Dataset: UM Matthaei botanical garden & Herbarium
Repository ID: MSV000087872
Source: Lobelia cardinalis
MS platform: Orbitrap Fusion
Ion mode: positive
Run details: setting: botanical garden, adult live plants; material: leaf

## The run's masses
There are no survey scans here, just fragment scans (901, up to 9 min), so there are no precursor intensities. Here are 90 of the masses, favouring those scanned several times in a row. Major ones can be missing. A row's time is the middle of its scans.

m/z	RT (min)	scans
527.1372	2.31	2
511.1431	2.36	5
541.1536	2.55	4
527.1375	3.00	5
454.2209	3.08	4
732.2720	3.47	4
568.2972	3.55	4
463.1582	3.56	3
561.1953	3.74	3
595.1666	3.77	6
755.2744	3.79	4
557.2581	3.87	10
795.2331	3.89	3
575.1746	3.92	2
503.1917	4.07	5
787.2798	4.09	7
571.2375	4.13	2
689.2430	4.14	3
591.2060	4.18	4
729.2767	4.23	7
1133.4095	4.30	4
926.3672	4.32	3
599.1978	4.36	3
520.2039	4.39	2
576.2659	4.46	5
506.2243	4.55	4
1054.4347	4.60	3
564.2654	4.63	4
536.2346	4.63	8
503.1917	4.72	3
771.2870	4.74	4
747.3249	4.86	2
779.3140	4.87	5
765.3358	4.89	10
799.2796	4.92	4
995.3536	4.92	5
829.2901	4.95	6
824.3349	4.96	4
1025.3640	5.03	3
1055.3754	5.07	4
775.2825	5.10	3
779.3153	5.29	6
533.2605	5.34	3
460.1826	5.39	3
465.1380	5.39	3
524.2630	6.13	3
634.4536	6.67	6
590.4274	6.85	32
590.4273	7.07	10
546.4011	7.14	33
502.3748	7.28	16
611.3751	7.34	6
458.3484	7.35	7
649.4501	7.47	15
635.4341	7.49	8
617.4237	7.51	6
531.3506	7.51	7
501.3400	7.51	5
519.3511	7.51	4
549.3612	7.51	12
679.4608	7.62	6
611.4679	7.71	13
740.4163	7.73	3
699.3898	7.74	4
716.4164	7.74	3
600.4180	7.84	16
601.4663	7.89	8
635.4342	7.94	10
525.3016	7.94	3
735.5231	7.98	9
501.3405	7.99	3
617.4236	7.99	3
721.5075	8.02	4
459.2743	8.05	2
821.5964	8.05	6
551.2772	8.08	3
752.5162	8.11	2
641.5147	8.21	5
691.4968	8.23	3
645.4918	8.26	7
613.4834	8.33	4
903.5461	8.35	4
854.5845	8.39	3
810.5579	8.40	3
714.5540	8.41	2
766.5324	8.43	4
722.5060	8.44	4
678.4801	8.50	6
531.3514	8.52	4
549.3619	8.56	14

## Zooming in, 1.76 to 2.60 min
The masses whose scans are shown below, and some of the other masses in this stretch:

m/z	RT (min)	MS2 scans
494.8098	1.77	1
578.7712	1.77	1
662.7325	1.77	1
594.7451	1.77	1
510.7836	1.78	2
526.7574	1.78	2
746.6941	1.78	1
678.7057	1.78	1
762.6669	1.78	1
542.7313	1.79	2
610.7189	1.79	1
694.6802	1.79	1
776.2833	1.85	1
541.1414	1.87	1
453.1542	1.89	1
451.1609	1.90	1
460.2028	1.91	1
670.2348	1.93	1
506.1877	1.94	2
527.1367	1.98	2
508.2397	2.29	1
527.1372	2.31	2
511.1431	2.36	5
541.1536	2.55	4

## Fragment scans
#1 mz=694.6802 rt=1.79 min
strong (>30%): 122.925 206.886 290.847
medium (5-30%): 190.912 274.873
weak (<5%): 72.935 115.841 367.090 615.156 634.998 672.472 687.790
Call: Reads as inorganic or metal-containing ion.

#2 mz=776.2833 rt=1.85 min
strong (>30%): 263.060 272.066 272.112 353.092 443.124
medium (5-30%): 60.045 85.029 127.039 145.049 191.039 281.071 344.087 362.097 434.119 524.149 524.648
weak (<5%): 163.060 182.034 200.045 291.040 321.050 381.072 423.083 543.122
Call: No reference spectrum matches. Formula: undetermined. Low-mass fragments fit 127.039 C6H7O3+, 85.029 C4H5O2+, 60.045 C2H6NO+.

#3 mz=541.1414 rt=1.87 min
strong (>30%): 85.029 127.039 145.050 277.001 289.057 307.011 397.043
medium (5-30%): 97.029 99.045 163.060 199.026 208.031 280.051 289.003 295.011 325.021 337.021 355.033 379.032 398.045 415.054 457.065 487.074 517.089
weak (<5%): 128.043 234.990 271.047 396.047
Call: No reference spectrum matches. Formula: undetermined. Low-mass fragments fit 127.039 C6H7O3+, 99.045 C5H7O2+, 97.029 C5H5O2+, 85.029 C4H5O2+.

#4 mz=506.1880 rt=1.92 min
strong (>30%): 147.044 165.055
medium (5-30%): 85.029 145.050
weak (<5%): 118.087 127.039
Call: Fragments: 165.055 C9H9O3+, 147.044 C9H7O2+. Ion C21H32NO13+, likely [M+NH4]+ of C21H28O13; structure open. Class: Cinnamic acids and derivatives.
Ranked candidates for C21H28O13 [M+NH4]+:
20% O=C(C=Cc1ccc(OC2OC(CO)C(O)C(O)C2O)cc1)OC1OC(CO)C(O)C(O)C1O (in silico)
80% something else

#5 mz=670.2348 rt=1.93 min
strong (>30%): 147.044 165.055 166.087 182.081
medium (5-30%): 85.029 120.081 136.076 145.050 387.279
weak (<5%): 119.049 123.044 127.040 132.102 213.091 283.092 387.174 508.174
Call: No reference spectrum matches. Formula candidates: C30H40NO16+ 0.89. If right, neutral C30H36O16, [M+NH4]+. Low-mass fragments fit 136.076 C8H10NO+, 120.081 C8H10N+, 85.029 C4H5O2+. Possible markers: 136.076 (tyrosine immonium), 120.081 (phenylalanine immonium).

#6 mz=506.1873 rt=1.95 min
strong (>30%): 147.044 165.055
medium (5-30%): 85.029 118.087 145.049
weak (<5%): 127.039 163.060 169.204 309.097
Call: The ion is C21H32NO13+.

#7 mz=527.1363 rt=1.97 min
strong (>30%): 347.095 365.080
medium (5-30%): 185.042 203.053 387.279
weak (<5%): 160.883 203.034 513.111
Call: Ion C21H28NaO14+, likely [M+Na]+ of C21H28O14; structure open.

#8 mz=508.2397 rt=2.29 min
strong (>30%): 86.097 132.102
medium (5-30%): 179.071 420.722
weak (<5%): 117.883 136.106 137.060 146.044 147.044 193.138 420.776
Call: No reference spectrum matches. Formula: undetermined. Low-mass fragments fit 132.102 C6H14NO2+, 86.097 C5H12N+. Possible markers: 86.097 (leucine or isoleucine immonium).

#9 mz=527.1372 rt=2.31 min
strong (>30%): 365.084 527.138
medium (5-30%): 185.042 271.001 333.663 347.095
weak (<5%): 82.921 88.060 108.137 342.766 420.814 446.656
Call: Assigned ions: 365.084 C15H18NaO9+, 347.095 C12H20NaO10+, 185.042 C6H10NaO5+. The ion is C21H28NaO14+.

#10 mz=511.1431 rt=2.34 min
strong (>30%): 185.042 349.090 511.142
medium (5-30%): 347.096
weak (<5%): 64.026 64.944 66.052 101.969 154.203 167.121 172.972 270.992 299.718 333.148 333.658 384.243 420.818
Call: Assigned product ions: 349.090 C15H18NaO8+, 185.042 C6H10NaO5+. Ion C21H28NaO13+, likely [M+Na]+ of C21H28O13; structure open.

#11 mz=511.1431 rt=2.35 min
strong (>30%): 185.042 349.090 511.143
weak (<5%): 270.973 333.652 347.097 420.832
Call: Assigned ions: 349.090 C15H18NaO8+, 185.042 C6H10NaO5+. Ion C21H28NaO13+, likely [M+Na]+ of C21H28O13; structure open.

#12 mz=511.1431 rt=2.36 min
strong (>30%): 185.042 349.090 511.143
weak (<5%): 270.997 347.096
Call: Peaks explained: 349.090 C15H18NaO8+, 185.042 C6H10NaO5+. Ion C21H28NaO13+, likely [M+Na]+ of C21H28O13; structure open.

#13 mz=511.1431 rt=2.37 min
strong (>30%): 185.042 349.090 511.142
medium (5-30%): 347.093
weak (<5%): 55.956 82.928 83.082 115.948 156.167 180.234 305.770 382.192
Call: The ion is C21H28NaO13+. A better scan would help confirm this.

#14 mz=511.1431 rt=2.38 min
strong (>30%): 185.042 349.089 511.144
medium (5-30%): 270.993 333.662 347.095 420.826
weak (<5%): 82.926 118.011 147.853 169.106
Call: Ion C21H28NaO13+, likely [M+Na]+ of C21H28O13; structure open.

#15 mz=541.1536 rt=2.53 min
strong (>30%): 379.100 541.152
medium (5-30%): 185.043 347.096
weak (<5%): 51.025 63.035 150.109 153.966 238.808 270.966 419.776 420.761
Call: The ion is C22H30NaO14+.

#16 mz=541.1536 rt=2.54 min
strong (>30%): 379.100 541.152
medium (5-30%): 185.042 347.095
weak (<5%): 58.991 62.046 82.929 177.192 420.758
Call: Assigned product ions: 379.100 C16H20NaO9+, 347.095 C12H20NaO10+, 185.042 C6H10NaO5+. The ion is C22H30NaO14+.

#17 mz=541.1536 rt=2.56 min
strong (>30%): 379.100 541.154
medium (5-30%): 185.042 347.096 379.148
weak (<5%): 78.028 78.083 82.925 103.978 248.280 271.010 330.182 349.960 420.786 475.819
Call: The ion is C22H30NaO14+.

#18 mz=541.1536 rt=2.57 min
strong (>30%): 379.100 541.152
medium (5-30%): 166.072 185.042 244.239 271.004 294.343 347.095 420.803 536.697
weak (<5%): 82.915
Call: Fragment formulas: 379.100 C16H20NaO9+, 347.095 C12H20NaO10+, 185.042 C6H10NaO5+. The ion is C22H30NaO14+.

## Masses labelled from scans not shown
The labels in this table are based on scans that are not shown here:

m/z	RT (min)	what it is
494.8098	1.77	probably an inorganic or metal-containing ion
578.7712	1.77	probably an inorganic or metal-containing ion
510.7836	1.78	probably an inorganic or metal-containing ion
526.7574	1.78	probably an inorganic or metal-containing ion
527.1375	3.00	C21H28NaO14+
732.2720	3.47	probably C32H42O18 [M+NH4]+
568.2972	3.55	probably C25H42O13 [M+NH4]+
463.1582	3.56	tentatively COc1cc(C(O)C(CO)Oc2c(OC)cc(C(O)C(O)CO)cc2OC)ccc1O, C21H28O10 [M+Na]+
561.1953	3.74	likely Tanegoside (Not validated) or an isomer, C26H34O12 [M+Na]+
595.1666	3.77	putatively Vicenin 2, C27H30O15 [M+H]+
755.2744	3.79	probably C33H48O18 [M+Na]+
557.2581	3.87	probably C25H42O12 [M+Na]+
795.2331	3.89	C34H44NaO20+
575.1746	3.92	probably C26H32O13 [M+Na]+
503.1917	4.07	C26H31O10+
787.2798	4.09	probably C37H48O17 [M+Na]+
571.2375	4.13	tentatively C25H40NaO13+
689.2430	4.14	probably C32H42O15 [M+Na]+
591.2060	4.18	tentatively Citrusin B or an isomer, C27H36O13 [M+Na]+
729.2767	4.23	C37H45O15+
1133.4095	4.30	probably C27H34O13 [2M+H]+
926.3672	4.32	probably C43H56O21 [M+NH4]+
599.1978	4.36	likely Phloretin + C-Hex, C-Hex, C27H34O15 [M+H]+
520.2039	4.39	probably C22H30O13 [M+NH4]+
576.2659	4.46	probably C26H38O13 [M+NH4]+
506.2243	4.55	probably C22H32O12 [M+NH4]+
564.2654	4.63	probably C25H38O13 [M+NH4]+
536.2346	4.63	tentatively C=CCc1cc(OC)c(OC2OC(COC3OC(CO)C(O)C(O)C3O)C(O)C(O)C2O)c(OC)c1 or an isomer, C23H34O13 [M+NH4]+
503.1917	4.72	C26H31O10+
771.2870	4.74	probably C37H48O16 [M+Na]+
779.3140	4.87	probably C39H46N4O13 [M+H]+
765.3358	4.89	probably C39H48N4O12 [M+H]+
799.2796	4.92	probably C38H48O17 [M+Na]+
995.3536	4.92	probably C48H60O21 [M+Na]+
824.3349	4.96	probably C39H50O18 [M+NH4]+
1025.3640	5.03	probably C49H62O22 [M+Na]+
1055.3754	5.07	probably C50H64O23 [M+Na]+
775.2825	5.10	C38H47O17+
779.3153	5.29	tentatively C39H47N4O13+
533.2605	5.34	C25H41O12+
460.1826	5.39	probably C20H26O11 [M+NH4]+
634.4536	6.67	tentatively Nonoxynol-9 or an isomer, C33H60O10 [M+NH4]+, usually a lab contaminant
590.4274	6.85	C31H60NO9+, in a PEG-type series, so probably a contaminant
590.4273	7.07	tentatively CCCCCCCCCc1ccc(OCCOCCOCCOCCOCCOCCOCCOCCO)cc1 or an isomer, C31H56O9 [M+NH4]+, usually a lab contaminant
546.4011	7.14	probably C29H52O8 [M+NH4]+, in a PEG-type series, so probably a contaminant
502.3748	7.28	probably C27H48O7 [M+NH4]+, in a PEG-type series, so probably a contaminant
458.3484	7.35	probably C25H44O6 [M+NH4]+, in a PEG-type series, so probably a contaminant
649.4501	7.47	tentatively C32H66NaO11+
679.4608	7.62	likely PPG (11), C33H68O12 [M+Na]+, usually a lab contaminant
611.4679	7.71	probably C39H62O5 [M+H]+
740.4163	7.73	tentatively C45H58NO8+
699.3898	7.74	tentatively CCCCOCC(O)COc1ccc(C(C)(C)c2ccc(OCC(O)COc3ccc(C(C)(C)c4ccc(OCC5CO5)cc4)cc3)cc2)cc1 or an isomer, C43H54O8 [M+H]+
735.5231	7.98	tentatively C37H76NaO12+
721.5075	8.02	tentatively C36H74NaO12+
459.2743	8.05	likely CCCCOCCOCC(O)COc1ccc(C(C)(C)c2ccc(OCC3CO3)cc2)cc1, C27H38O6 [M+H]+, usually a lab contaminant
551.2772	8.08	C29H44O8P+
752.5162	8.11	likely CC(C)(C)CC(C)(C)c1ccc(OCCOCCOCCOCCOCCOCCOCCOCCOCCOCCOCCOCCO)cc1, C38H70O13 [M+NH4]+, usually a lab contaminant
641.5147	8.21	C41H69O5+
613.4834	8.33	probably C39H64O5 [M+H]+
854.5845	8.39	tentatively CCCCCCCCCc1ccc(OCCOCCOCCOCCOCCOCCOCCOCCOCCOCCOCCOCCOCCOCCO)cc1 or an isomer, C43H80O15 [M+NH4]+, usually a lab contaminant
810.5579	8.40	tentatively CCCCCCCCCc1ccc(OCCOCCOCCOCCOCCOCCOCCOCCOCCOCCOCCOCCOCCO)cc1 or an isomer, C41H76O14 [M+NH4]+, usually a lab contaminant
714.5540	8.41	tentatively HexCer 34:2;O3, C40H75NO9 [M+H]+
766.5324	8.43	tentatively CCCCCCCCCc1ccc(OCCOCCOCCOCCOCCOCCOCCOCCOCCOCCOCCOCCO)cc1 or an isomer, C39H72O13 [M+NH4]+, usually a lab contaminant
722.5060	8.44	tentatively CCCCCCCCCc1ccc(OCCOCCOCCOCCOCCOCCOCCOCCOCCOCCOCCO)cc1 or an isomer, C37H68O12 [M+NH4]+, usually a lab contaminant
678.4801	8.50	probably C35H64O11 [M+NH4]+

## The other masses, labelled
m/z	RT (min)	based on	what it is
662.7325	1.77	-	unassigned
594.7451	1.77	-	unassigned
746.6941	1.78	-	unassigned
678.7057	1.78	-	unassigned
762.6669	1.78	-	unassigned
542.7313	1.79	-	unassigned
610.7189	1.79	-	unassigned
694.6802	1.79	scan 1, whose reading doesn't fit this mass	unassigned
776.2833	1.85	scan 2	unassigned
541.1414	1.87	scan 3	unassigned
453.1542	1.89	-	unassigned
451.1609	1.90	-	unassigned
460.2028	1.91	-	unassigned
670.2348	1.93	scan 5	unassigned
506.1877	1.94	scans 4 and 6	probably C21H28O13 [M+NH4]+
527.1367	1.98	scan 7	probably C21H28O14 [M+Na]+
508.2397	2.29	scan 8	unassigned
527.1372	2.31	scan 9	C21H28NaO14+
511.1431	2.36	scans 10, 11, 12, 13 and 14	probably C21H28O13 [M+Na]+
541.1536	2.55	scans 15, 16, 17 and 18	C22H30NaO14+
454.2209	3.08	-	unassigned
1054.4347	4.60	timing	probably [2M+NH4]+ of the molecule that gives 536.2346 (C23H34O13)
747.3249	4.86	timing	probably [M+H-H2O]+ of the molecule that gives 765.3358 (C39H48N4O12)
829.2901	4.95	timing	probably [M+Na]+ of the molecule that gives 824.3349 (C39H50O18)
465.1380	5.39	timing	probably [M+Na]+ of the molecule that gives 460.1826 (C20H26O11)
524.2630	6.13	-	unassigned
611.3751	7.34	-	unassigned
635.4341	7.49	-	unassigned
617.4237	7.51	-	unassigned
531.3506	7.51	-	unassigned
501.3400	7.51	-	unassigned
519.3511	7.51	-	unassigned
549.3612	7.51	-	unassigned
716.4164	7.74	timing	probably [M+NH4]+ of the molecule that gives 699.3898 (C43H54O8)
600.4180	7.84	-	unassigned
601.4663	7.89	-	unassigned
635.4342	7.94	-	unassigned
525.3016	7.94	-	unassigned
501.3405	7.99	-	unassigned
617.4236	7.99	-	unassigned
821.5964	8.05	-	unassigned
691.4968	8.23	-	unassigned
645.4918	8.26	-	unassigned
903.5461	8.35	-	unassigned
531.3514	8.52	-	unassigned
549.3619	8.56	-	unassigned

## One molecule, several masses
- At 4.63 min, 2 masses probably come from one molecule, tentatively C=CCc1cc(OC)c(OC2OC(COC3OC(CO)C(O)C(O)C3O)C(O)C(O)C2O)c(OC)c1 or an isomer (C23H34O13): 536.2346 [M+NH4]+ and 1054.4347 [2M+NH4]+.
- At 4.89 min, 2 masses probably come from one molecule, C39H48N4O12: 765.3358 [M+H]+ and 747.3249 [M+H-H2O]+.
- At 4.96 min, 2 masses probably come from one molecule, C39H50O18: 824.3349 [M+NH4]+ and 829.2901 [M+Na]+.
- At 5.39 min, 2 masses probably come from one molecule, C20H26O11: 460.1826 [M+NH4]+ and 465.1380 [M+Na]+.
- At 7.74 min, 2 masses probably come from one molecule, tentatively CCCCOCC(O)COc1ccc(C(C)(C)c2ccc(OCC(O)COc3ccc(C(C)(C)c4ccc(OCC5CO5)cc4)cc3)cc2)cc1 or an isomer (C43H54O8): 699.3898 [M+H]+ and 716.4164 [M+NH4]+.